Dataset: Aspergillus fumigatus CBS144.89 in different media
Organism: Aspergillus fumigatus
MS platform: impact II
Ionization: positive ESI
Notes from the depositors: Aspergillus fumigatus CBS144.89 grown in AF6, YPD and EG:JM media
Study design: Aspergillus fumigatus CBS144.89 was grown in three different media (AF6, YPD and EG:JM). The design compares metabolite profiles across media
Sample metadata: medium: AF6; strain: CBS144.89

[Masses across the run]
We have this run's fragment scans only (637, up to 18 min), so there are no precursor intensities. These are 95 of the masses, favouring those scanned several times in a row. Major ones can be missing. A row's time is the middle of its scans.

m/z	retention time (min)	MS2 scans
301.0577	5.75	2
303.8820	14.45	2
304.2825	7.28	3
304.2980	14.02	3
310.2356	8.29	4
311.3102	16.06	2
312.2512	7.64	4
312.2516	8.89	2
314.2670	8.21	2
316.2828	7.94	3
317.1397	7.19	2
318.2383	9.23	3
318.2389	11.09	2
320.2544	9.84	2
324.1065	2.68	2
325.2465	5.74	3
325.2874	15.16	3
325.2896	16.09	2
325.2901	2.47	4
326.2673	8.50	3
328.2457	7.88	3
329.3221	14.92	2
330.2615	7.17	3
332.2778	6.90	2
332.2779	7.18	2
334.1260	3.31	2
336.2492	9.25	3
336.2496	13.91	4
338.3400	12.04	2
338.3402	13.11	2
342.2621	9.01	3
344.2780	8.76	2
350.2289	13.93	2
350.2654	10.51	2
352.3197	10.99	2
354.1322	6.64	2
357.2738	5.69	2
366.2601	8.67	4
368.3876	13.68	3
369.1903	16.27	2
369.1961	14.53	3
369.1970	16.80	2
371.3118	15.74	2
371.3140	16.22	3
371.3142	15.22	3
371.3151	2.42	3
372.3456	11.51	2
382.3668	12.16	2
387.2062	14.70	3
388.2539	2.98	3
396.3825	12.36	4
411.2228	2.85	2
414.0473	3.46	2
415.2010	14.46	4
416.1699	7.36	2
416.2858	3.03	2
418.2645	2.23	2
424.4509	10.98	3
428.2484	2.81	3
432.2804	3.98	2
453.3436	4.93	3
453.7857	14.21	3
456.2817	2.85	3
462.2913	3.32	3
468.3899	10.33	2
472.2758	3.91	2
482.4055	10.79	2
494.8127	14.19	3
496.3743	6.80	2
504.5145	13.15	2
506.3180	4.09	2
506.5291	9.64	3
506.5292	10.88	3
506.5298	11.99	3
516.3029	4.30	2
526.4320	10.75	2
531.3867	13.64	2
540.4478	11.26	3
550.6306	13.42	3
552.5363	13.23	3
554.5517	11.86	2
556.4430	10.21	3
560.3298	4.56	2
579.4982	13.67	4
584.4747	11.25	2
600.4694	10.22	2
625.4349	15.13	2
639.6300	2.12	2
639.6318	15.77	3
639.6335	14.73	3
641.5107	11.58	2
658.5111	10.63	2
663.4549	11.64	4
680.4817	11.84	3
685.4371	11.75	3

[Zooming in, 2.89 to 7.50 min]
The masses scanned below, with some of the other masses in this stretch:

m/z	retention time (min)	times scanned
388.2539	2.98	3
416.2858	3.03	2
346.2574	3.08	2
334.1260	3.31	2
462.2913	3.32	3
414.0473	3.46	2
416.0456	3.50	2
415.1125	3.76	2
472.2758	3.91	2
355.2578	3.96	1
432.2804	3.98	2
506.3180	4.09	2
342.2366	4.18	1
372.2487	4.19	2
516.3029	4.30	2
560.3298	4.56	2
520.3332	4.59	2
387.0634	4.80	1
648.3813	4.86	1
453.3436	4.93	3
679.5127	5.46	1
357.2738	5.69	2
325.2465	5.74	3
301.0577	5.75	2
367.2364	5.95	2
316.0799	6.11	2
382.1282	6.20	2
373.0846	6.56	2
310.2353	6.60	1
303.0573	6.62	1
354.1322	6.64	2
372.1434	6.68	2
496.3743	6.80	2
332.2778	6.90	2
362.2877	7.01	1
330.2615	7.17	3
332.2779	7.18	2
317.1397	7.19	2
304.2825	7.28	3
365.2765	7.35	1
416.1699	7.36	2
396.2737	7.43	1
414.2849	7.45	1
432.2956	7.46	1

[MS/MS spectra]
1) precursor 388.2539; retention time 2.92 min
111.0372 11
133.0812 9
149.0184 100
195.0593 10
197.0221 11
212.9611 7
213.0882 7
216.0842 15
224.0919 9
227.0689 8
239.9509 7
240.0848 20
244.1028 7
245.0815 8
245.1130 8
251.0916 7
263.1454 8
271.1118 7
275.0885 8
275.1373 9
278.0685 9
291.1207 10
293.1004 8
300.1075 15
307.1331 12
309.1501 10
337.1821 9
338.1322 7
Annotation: Tentative composition C16H38NO9+. A better scan would help confirm this. Much of the strong signal is not assigned to this ion.

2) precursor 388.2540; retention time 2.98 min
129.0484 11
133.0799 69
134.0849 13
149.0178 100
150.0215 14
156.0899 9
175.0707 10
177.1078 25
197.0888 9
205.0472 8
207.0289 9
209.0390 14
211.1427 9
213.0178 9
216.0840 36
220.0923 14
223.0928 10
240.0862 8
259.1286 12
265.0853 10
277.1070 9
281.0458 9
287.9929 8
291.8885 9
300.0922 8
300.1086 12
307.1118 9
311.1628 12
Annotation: Tentative composition C16H38NO9+. A better scan would help confirm this. Much of the strong signal is not assigned to this ion.

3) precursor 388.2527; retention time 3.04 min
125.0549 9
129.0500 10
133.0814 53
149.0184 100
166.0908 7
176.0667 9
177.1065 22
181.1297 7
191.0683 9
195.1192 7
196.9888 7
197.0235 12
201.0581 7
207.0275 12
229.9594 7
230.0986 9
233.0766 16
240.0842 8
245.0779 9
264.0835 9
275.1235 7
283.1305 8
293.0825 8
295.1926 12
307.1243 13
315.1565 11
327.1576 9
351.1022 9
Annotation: Tentative composition C16H38NO9+. A better scan would help confirm this. Much of the strong signal is not assigned to this ion.

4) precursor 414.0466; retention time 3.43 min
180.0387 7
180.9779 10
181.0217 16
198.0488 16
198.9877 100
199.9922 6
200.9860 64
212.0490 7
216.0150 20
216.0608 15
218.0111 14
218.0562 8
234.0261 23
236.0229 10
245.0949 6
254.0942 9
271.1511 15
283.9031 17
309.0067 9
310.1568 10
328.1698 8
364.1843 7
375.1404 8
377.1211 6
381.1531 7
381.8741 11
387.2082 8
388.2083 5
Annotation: Tentative composition C12H23Cl3NO8+.

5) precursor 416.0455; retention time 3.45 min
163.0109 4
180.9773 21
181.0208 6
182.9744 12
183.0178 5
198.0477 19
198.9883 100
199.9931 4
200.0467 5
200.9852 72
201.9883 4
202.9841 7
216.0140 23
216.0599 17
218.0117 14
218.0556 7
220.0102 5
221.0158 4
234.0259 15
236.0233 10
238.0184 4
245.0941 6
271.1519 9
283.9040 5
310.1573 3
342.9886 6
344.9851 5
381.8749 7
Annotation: Tentative composition C12H23Cl3NO8+. The selected precursor is its M+2 isotope peak.

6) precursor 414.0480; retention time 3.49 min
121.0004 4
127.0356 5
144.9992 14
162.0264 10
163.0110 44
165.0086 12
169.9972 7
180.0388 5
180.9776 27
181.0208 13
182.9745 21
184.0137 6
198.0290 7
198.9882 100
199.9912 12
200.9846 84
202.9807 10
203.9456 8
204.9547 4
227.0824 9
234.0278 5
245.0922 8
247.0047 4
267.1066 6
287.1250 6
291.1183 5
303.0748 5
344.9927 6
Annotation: Tentative composition C12H23Cl3NO8+.

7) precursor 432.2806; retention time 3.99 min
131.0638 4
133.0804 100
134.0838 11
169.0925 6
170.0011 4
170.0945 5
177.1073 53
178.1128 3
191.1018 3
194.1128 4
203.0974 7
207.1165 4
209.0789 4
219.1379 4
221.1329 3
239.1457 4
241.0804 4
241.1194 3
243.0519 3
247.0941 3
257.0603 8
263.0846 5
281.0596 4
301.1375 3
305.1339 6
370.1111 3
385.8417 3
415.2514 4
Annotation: Composition C18H42NO10+; not identified further. A better scan would help confirm this. Much of the strong signal is not assigned to this ion.

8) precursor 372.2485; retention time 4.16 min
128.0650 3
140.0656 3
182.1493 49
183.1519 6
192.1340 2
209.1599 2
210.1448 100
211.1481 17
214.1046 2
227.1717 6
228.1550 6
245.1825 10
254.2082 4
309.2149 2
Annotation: Tentative composition C18H34N3O5+. Confidence 0.67.
Annotated peaks: 210.1448: C7H20N3O4+
Ranked candidates for C18H33N3O5 [M+H]+: NC(=O)CCCCC(=O)NCCCCCCNC(=O)CCCCC(=O)O (in silico) 14%; none of these 86%

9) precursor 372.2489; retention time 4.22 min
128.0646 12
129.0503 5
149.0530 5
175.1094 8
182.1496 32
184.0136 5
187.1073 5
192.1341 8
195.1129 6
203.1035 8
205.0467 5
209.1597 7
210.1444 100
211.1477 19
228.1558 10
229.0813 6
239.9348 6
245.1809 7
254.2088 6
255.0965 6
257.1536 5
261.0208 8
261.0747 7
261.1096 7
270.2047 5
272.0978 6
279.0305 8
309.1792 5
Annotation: Tentative composition C18H34N3O5+. Confidence 0.57.
Annotated peaks: 187.1073: C8H15N2O3+; 192.1341: C7H18N3O3+; 195.1129: C10H15N2O2+; 203.1035: C8H15N2O4+; 210.1444: C7H20N3O4+; 229.0813: C9H13N2O5+; 257.1536: C17H21O2+

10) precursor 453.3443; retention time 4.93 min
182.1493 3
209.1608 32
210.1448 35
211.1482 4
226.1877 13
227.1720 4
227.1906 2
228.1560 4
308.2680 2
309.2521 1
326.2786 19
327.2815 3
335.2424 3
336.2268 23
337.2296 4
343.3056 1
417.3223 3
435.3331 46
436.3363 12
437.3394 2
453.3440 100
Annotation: Tentatively O=C1CCCCC(=O)NCCCCCCNC(=O)CCCCC(=O)NCCCCCCN1 (C24H44N4O4, [M+H]+). Confidence 0.63. Class: Lactams.
Annotated peaks: 209.1608: C7H21N4O3+; 210.1448: C7H20N3O4+; 417.3223: C24H41N4O2+ (loss of 2 H2O); 435.3331: C24H43N4O3+ (loss of H2O); 453.3440: precursor
Ranked candidates for C24H44N4O4 [M+H]+: O=C1CCCCC(=O)NCCCCCCNC(=O)CCCCC(=O)NCCCCCCN1 63%; O=C1CCCCCNC(=O)CCCCCNC(=O)CCCCCNC(=O)CCCCCN1 8%; none of these 29%

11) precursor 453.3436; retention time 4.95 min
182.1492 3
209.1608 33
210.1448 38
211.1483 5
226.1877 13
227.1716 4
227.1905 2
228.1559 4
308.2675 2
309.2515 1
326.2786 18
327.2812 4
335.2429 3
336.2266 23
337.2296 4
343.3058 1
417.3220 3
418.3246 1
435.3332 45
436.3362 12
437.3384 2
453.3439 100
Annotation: Tentatively O=C1CCCCC(=O)NCCCCCCNC(=O)CCCCC(=O)NCCCCCCN1 (C24H44N4O4, [M+H]+). Confidence 0.63. Class: Lactams.
Annotated peaks: 209.1608: C7H21N4O3+; 210.1448: C7H20N3O4+; 417.3220: C24H41N4O2+ (loss of 2 H2O); 435.3332: C24H43N4O3+ (loss of H2O); 453.3439: precursor
Ranked candidates for C24H44N4O4 [M+H]+: O=C1CCCCC(=O)NCCCCCCNC(=O)CCCCC(=O)NCCCCCCN1 63%; O=C1CCCCCNC(=O)CCCCCNC(=O)CCCCCNC(=O)CCCCCN1 8%; none of these 29%

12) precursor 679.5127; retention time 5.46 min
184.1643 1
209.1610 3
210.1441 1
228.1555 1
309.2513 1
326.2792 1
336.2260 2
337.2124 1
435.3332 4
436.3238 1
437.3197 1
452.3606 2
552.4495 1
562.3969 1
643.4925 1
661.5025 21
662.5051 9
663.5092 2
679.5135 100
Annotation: Tentatively O=C1CCCCC(=O)NCCCCCCNC(=O)CCCCC(=O)NCCCCCCNC(=O)CCCCC(=O)NCCCCCCN1 (C36H66N6O6, [M+H]+). Confidence 0.61.
Annotated peaks: 209.1610: C7H21N4O3+; 210.1441: C7H20N3O4+; 435.3332: C24H43N4O3+; 562.3969: C30H52N5O5+; 661.5025: C36H65N6O5+ (loss of H2O); 679.5135: precursor
Ranked candidates for C36H66N6O6 [M+H]+: O=C1CCCCC(=O)NCCCCCCNC(=O)CCCCC(=O)NCCCCCCNC(=O)CCCCC(=O)NCCCCCCN1 61%; none of these 39%

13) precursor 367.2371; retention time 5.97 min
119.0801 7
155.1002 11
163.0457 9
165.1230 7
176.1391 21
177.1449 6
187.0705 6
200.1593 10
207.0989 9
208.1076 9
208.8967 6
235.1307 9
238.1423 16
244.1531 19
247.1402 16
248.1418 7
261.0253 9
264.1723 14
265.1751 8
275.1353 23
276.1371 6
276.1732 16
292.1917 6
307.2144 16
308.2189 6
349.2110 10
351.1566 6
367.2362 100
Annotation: Tentative composition C23H31N2O2+. A better scan would help confirm this.

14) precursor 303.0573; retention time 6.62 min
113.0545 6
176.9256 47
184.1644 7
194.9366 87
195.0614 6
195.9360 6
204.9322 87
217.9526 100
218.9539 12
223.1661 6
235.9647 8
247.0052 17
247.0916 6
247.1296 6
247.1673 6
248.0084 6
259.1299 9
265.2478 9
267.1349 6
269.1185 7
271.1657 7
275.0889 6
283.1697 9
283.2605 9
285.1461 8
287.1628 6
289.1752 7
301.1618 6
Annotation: Likely inorganic or metal-containing ion. Confidence 0.80.

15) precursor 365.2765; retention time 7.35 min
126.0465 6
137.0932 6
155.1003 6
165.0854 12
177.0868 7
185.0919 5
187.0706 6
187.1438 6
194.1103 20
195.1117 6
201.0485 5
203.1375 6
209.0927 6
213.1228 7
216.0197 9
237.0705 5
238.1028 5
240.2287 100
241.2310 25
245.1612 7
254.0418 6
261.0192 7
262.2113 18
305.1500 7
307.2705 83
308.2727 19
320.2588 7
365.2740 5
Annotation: Tentative composition C19H38N2NaO3+.

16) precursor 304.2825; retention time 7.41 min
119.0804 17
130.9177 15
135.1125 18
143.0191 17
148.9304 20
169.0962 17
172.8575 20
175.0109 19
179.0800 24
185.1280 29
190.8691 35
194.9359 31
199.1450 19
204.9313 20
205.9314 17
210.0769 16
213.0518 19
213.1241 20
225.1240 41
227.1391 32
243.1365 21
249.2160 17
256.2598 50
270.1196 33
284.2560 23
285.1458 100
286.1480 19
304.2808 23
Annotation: Tentative composition C17H38NO3+. A better scan would help confirm this. Much of the strong signal is not assigned to this ion.

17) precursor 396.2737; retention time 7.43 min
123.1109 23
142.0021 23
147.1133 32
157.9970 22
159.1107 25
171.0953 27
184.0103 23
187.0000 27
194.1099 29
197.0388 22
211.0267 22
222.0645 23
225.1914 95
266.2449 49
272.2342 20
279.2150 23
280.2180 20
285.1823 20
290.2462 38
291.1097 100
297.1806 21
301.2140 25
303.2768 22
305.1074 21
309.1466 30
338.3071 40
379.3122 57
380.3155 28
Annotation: Tentative composition C22H38NO5+. Much of the strong signal is not assigned to this ion.

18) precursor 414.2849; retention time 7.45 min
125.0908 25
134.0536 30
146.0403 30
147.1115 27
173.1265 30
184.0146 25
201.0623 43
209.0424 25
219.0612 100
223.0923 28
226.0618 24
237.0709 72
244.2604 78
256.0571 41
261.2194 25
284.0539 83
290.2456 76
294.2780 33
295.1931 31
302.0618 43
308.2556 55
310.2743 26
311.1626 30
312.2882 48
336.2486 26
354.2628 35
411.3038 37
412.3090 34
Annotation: Tentative composition C22H40NO6+. Much of the strong signal is not assigned to this ion.

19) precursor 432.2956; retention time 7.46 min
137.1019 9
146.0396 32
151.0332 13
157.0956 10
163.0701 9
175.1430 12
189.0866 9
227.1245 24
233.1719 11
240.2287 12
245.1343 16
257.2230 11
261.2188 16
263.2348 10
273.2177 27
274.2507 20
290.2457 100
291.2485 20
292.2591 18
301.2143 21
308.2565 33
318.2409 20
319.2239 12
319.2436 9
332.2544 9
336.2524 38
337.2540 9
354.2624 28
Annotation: Composition C22H42NO7+; not identified further.

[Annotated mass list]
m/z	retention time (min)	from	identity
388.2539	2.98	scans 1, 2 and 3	tentatively C16H38NO9+ (the spectrum may be mixed)
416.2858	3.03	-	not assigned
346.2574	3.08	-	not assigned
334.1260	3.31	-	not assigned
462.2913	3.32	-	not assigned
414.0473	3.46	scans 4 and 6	tentatively C12H23Cl3NO8+
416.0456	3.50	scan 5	perhaps an isotope peak of C12H23Cl3NO8+
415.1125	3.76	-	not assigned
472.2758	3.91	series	probably an ethoxylated polymer, in a series 44.026 Da apart in neutral mass
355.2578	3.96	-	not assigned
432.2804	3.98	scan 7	probably C18H42NO10+ (the spectrum may be mixed)
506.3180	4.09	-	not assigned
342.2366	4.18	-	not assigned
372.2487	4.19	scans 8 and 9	tentatively C18H34N3O5+
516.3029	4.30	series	probably an ethoxylated polymer, in a series 44.026 Da apart in neutral mass
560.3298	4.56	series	probably an ethoxylated polymer, in a series 44.026 Da apart in neutral mass
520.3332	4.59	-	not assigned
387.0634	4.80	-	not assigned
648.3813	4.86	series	probably an ethoxylated polymer, in a series 44.026 Da apart in neutral mass
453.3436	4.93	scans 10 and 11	tentatively O=C1CCCCC(=O)NCCCCCCNC(=O)CCCCC(=O)NCCCCCCN1, C24H44N4O4 [M+H]+, usually a lab contaminant
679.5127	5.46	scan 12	tentatively O=C1CCCCC(=O)NCCCCCCNC(=O)CCCCC(=O)NCCCCCCNC(=O)CCCCC(=O)NCCCCCCN1, C36H66N6O6 [M+H]+, usually a lab contaminant
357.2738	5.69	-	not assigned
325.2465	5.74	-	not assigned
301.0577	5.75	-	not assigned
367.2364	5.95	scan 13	tentatively C23H31N2O2+
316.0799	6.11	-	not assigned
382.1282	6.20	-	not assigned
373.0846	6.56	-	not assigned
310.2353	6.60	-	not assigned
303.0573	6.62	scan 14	probably an inorganic or metal-containing ion
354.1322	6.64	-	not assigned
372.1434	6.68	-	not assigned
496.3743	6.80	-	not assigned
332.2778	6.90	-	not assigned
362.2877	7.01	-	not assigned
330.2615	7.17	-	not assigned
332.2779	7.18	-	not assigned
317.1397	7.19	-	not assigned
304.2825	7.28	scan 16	tentatively C17H38NO3+ (the spectrum may be mixed)
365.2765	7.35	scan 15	tentatively C19H38N2NaO3+
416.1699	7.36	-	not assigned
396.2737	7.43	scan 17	tentatively C22H38NO5+ (the spectrum may be mixed)
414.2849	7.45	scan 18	tentatively C22H40NO6+ (the spectrum may be mixed)
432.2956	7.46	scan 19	probably C22H42NO7+